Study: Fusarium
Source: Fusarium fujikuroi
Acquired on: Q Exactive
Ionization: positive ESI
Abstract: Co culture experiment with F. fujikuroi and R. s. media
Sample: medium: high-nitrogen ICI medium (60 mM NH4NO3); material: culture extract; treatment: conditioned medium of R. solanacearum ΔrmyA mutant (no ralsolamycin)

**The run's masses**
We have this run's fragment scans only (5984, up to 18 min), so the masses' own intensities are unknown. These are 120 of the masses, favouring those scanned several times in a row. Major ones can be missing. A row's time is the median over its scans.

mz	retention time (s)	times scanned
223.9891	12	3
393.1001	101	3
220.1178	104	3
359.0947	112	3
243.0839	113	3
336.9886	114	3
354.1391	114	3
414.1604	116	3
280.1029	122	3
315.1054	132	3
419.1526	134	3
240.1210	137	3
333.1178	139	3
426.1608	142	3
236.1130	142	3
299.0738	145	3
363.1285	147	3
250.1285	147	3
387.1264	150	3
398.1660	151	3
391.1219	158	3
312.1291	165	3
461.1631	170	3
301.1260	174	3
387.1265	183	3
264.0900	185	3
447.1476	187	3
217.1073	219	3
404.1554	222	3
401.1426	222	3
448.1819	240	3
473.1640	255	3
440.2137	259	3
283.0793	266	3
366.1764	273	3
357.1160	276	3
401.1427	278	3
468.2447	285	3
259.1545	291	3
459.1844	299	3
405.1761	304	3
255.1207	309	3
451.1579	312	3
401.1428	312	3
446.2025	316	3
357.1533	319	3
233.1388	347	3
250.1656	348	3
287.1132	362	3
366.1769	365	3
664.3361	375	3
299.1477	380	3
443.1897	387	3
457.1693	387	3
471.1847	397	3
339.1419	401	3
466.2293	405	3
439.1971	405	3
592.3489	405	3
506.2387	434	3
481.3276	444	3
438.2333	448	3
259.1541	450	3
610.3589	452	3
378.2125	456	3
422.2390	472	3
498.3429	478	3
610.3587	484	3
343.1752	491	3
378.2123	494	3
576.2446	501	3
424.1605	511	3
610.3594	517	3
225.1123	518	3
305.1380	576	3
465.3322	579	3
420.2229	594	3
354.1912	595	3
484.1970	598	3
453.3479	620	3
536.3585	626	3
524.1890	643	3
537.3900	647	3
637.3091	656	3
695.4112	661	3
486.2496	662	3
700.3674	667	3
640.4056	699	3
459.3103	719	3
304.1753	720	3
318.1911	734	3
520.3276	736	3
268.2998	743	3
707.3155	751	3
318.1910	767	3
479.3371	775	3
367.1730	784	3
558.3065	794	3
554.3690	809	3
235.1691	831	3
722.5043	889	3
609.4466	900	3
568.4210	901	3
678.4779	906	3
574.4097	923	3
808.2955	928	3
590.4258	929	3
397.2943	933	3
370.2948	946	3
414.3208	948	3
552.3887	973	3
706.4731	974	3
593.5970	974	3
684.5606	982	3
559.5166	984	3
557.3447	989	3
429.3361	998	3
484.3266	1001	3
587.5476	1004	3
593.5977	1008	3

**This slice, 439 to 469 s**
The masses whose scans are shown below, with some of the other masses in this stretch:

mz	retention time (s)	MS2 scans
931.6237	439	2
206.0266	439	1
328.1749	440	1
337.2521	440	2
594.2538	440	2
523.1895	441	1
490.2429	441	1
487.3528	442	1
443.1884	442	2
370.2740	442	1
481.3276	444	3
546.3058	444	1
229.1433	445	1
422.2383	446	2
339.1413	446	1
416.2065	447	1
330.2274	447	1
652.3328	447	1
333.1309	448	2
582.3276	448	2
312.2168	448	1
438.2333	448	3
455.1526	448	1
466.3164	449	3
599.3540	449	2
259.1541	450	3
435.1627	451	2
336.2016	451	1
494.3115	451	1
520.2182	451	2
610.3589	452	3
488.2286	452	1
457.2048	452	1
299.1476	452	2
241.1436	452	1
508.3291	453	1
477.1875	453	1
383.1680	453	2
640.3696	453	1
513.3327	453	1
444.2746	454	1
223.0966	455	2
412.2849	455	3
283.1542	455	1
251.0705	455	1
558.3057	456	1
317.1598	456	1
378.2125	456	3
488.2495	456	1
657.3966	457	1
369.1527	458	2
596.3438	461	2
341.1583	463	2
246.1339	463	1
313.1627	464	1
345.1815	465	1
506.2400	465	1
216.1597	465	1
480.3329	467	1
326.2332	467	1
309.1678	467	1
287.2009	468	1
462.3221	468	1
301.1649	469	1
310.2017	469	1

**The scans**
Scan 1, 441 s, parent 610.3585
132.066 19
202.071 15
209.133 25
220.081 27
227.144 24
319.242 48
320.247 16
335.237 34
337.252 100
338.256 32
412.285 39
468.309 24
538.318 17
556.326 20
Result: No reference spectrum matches. Ranked ion formulas (unconfirmed): C32H52NO10+, score 0.28. Small ions: 132.066 C5H10NO3+.

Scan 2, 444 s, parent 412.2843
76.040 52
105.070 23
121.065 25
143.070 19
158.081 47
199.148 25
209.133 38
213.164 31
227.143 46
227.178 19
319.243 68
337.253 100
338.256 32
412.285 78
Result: Fragments: 337.253 C24H33O+, 319.243 C24H31+, 158.081 C7H12NO3+, 76.040 C2H6NO2+. Likely formula C26H41NO5 ([M+H-2H2O]+, ion C26H38NO3+). Likely class: Steroids and steroid derivatives.

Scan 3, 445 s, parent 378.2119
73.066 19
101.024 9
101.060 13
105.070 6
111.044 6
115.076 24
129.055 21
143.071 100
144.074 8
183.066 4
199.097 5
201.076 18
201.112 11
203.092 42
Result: Likely formula C17H28O8 ([M+NH4]+, ion C17H32NO8+).

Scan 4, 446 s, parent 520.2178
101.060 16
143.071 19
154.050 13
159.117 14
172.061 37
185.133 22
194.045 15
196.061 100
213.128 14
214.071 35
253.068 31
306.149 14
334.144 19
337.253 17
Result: Likely formula C26H33NO10 ([M+H]+, ion C26H34NO10+). This scan alone may not settle the call.

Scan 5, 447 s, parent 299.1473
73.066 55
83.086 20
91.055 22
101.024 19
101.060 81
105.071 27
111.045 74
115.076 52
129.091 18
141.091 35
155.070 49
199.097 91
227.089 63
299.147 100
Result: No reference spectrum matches. Formula: undetermined. Small ions: 105.071 C8H9+, 101.060 C5H9O2+, 91.055 C7H7+, 83.086 C6H11+, 73.066 C4H9O+. Commonly read as 91.055 (benzyl or tropylium), though other structures fit.

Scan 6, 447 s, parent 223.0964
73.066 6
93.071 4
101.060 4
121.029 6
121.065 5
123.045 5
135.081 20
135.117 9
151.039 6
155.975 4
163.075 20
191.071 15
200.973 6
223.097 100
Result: Peaks explained: 191.071 C11H11O3+, 163.075 C10H11O2+, 135.117 C10H15+, 135.081 C9H11O+. Composition C12H15O4+; not identified further.

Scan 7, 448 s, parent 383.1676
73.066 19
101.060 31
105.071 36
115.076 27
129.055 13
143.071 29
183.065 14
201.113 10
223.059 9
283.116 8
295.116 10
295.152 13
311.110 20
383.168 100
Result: Elutes with scan 3, and the two masses fit one molecule, C17H28O8, as [M+NH4]+ there and [M+Na]+ here. Without that clue: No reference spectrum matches. Ranked ion formulas (unconfirmed): C17H28NaO8+, score 0.17. Small ions: 105.071 C8H9+, 101.060 C5H9O2+, 73.066 C4H9O+.

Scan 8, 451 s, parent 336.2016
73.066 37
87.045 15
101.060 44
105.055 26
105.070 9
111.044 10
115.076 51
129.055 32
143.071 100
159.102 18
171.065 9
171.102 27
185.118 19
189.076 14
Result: Tentative composition C15H30NO7+.

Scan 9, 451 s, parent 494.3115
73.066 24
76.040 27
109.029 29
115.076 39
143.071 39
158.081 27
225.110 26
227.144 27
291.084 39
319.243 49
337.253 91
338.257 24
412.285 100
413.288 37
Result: Likely formula C27H43NO7 ([M+H]+, ion C27H44NO7+). Likely class: Steroids and steroid derivatives.
Possible structures for C27H43NO7 [M+H]+ (probability): CC(CCC(=O)NCC(=O)O)C1CCC2C3C(O)CC4CC(OC=O)CCC4(C)C3CC(O)C12C (in silico): 0.07; CC(CCC(=O)NCC(=O)O)C1CCC2C3C(OC=O)CC4CC(O)CCC4(C)C3CC(O)C12C (in silico): 0.03; none of these: 0.90

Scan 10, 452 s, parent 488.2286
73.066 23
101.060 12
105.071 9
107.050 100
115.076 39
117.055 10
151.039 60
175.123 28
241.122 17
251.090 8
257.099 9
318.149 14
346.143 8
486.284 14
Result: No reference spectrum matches. Formula: undetermined. Small ions: 117.055 C5H9O3+, 105.071 C8H9+, 101.060 C5H9O2+, 73.066 C4H9O+.

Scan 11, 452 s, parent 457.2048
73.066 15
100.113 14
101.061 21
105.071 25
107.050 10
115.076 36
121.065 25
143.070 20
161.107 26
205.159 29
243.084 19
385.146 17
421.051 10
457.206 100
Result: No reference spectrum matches. Formula: undetermined. Small ions: 161.107 C10H13N2+, 105.071 C8H9+, 101.061 C5H9O2+, 100.113 C6H14N+, 73.066 C4H9O+.

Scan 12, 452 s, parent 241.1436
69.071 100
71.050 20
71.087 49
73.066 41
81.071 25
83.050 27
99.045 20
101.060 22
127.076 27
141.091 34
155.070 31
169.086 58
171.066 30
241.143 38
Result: Tentative composition C13H21O4+. The call may need more than this one scan.

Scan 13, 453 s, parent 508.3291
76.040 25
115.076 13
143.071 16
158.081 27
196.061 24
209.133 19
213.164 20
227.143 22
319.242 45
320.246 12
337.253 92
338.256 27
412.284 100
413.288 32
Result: Peaks explained: 412.284 C26H38NO3+, 196.061 C9H10NO4+, 158.081 C7H12NO3+, 76.040 C2H6NO2+. Likely formula C28H45NO7 ([M+H]+, ion C28H46NO7+). Likely class: Steroids and steroid derivatives.

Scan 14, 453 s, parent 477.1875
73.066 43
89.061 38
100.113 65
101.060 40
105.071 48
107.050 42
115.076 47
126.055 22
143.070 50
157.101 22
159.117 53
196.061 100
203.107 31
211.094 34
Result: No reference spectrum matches. Ranked ion formulas (unconfirmed): C23H29N2O9+, score 0.08. Small ions: 159.117 C12H15+, 105.071 C8H9+, 101.060 C5H9O2+, 100.113 C6H14N+, 73.066 C4H9O+.

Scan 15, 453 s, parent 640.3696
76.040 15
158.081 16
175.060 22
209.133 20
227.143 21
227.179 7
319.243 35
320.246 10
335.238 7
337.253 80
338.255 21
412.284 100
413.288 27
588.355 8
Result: Fragment formulas: 412.284 C26H38NO3+, 337.253 C24H33O+, 319.243 C24H31+, 175.060 C7H11O5+. Likely formula C33H53NO11 ([M+H]+, ion C33H54NO11+).

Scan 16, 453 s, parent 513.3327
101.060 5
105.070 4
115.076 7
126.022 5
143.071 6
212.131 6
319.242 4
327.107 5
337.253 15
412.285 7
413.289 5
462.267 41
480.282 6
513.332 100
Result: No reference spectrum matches. Formula: undetermined. Small ions: 105.070 C8H9+, 101.060 C5H9O2+.

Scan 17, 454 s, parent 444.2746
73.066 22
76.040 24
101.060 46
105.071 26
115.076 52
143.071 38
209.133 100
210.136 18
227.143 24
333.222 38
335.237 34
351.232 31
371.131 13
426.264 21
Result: Assigned product ions: 209.133 C16H17+, 115.076 C6H11O2+. Tentative composition C26H38NO5+. Likely class: Steroids and steroid derivatives.

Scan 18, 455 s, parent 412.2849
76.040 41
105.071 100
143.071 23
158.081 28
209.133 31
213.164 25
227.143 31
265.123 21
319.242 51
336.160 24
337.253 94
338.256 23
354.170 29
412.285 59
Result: Composition C26H38NO3+; not identified further. Possibly formed in the source.

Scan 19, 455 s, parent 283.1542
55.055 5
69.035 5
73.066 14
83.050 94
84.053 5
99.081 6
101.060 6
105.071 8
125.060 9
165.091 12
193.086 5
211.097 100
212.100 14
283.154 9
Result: Assigned product ions: 211.097 C11H15O4+, 83.050 C5H7O+, 73.066 C4H9O+. Likely formula C15H22O5 ([M+H]+, ion C15H23O5+).

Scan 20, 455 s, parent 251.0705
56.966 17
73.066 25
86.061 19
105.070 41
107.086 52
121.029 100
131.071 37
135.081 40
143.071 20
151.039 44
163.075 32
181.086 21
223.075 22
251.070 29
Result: Assigned product ions: 223.075 C15H11O2+, 151.039 C8H7O3+, 121.029 C7H5O2+. Tentative composition C16H11O3+.

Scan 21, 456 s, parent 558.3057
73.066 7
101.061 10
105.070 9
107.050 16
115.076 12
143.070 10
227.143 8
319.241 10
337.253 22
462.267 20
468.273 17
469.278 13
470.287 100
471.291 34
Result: Likely formula C28H47NO8S ([M+H]+, ion C28H48NO8S+). This scan alone may not settle the call.

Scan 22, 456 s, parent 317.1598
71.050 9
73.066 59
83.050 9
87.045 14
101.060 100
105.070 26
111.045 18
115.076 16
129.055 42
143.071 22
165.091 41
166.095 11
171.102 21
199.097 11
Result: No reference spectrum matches. Ranked ion formulas (unconfirmed): C15H25O7+, score 0.82. Top candidate: [M+H]+ of C15H24O7. Under C15H25O7+: fragment formulas: 101.060 C5H9O2+, 73.066 C4H9O+. Mass differences fit C6H10O4 to 171.102.

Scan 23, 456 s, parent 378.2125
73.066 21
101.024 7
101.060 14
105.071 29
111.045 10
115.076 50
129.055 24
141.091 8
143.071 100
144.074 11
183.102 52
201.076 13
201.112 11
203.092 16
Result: Fragments: 183.102 C10H15O3+, 129.055 C6H9O3+, 115.076 C6H11O2+, 105.071 C8H9+. Likely formula C17H28O8 ([M+NH4]+, ion C17H32NO8+).

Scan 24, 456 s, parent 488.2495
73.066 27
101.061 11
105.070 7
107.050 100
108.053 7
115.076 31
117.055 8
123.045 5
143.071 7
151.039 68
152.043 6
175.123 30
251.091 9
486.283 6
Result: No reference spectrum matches. Formula: undetermined. Small ions: 117.055 C5H9O3+, 105.070 C8H9+, 101.061 C5H9O2+, 73.066 C4H9O+.

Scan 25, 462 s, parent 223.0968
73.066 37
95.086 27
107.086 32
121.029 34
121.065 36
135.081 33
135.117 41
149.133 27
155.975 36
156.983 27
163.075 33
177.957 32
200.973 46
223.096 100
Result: Peaks explained: 135.117 C10H15+, 121.065 C8H9O+, 73.066 C4H9O+. Tentative composition C12H15O4+.

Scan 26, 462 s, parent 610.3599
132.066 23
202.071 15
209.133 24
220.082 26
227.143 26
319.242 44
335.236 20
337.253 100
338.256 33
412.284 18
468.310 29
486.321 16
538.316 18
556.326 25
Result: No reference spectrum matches. Ranked ion formulas (unconfirmed): C32H52NO10+, score 0.15. Small ions: 132.066 C5H10NO3+.

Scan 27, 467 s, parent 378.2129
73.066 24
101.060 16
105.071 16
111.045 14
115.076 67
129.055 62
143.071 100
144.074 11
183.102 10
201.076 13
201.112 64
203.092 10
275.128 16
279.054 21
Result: Fragments: 201.112 C10H17O4+, 129.055 C6H9O3+, 115.076 C6H11O2+, 73.066 C4H9O+. Likely formula C17H28O8 ([M+NH4]+, ion C17H32NO8+).

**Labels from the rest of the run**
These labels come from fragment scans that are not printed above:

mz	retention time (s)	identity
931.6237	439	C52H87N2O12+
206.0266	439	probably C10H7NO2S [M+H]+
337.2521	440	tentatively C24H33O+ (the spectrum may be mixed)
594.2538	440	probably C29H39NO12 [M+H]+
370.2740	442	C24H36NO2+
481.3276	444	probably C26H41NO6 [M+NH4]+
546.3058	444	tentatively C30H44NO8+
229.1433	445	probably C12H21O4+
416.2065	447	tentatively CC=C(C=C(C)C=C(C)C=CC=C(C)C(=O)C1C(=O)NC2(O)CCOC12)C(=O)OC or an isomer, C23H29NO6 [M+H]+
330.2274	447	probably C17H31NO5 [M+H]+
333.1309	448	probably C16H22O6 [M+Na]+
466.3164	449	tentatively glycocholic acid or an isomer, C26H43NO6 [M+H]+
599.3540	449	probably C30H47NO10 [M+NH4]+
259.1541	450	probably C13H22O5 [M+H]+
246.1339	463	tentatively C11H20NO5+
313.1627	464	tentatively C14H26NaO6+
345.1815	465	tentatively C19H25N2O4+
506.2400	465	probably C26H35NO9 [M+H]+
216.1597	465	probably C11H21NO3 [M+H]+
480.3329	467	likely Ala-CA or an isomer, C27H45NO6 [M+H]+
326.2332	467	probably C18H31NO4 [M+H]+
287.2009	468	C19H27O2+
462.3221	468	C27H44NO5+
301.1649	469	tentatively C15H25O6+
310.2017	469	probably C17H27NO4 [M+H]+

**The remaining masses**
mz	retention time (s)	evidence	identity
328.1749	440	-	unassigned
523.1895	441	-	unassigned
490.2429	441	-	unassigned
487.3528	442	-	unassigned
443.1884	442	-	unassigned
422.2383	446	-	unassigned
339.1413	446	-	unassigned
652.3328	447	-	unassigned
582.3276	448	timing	probably [M+H]+ of the molecule that gives 599.3540 (C30H47NO10)
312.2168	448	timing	probably [M+H-H2O]+ of the molecule that gives 330.2274 (C17H31NO5)
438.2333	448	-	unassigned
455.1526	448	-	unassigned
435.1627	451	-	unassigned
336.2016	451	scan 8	tentatively C15H30NO7+
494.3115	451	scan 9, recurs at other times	probably C27H43NO7 [M+H]+ (perhaps background, or a peak's tail)
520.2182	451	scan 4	probably C26H33NO10 [M+H]+
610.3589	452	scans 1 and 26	unassigned
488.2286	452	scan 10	unassigned
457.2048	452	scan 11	unassigned
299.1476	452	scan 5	unassigned
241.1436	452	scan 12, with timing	probably [M+H-H2O]+ of the molecule that gives 259.1541 (C13H22O5)
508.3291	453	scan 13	probably C28H45NO7 [M+H]+
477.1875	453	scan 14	unassigned
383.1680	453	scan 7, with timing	probably [M+Na]+ of the molecule that gives 378.2125 (C17H28O8)
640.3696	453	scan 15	probably C33H53NO11 [M+H]+
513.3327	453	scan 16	unassigned
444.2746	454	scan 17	tentatively C26H38NO5+
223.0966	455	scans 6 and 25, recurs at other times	C12H15O4+ (perhaps background, or a peak's tail)
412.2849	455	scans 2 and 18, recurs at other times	probably C26H41NO5 [M+H-2H2O]+ (perhaps background, or a peak's tail)
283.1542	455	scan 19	probably C15H22O5 [M+H]+
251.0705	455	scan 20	tentatively C16H11O3+
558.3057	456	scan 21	probably C28H47NO8S [M+H]+
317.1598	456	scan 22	unassigned
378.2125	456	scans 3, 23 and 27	probably C17H28O8 [M+NH4]+
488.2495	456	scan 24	unassigned
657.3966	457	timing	probably [M+NH4]+ of the molecule that gives 640.3696 (C33H53NO11)
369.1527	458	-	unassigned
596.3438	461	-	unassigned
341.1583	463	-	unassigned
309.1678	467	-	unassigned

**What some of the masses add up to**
- At 447 s, 2 masses probably come from one molecule, C17H31NO5: 330.2274 [M+H]+ and 312.2168 [M+H-H2O]+.
- At 449 s, 2 masses probably come from one molecule, C30H47NO10: 599.3540 [M+NH4]+ and 582.3276 [M+H]+.
- At 450 s, 2 masses probably come from one molecule, C13H22O5: 259.1541 [M+H]+ and 241.1436 [M+H-H2O]+.
- At 453 s, 2 masses probably come from one molecule, C33H53NO11: 640.3696 [M+H]+ and 657.3966 [M+NH4]+.
- At 456 s, 2 masses probably come from one molecule, C17H28O8: 378.2125 [M+NH4]+ and 383.1680 [M+Na]+.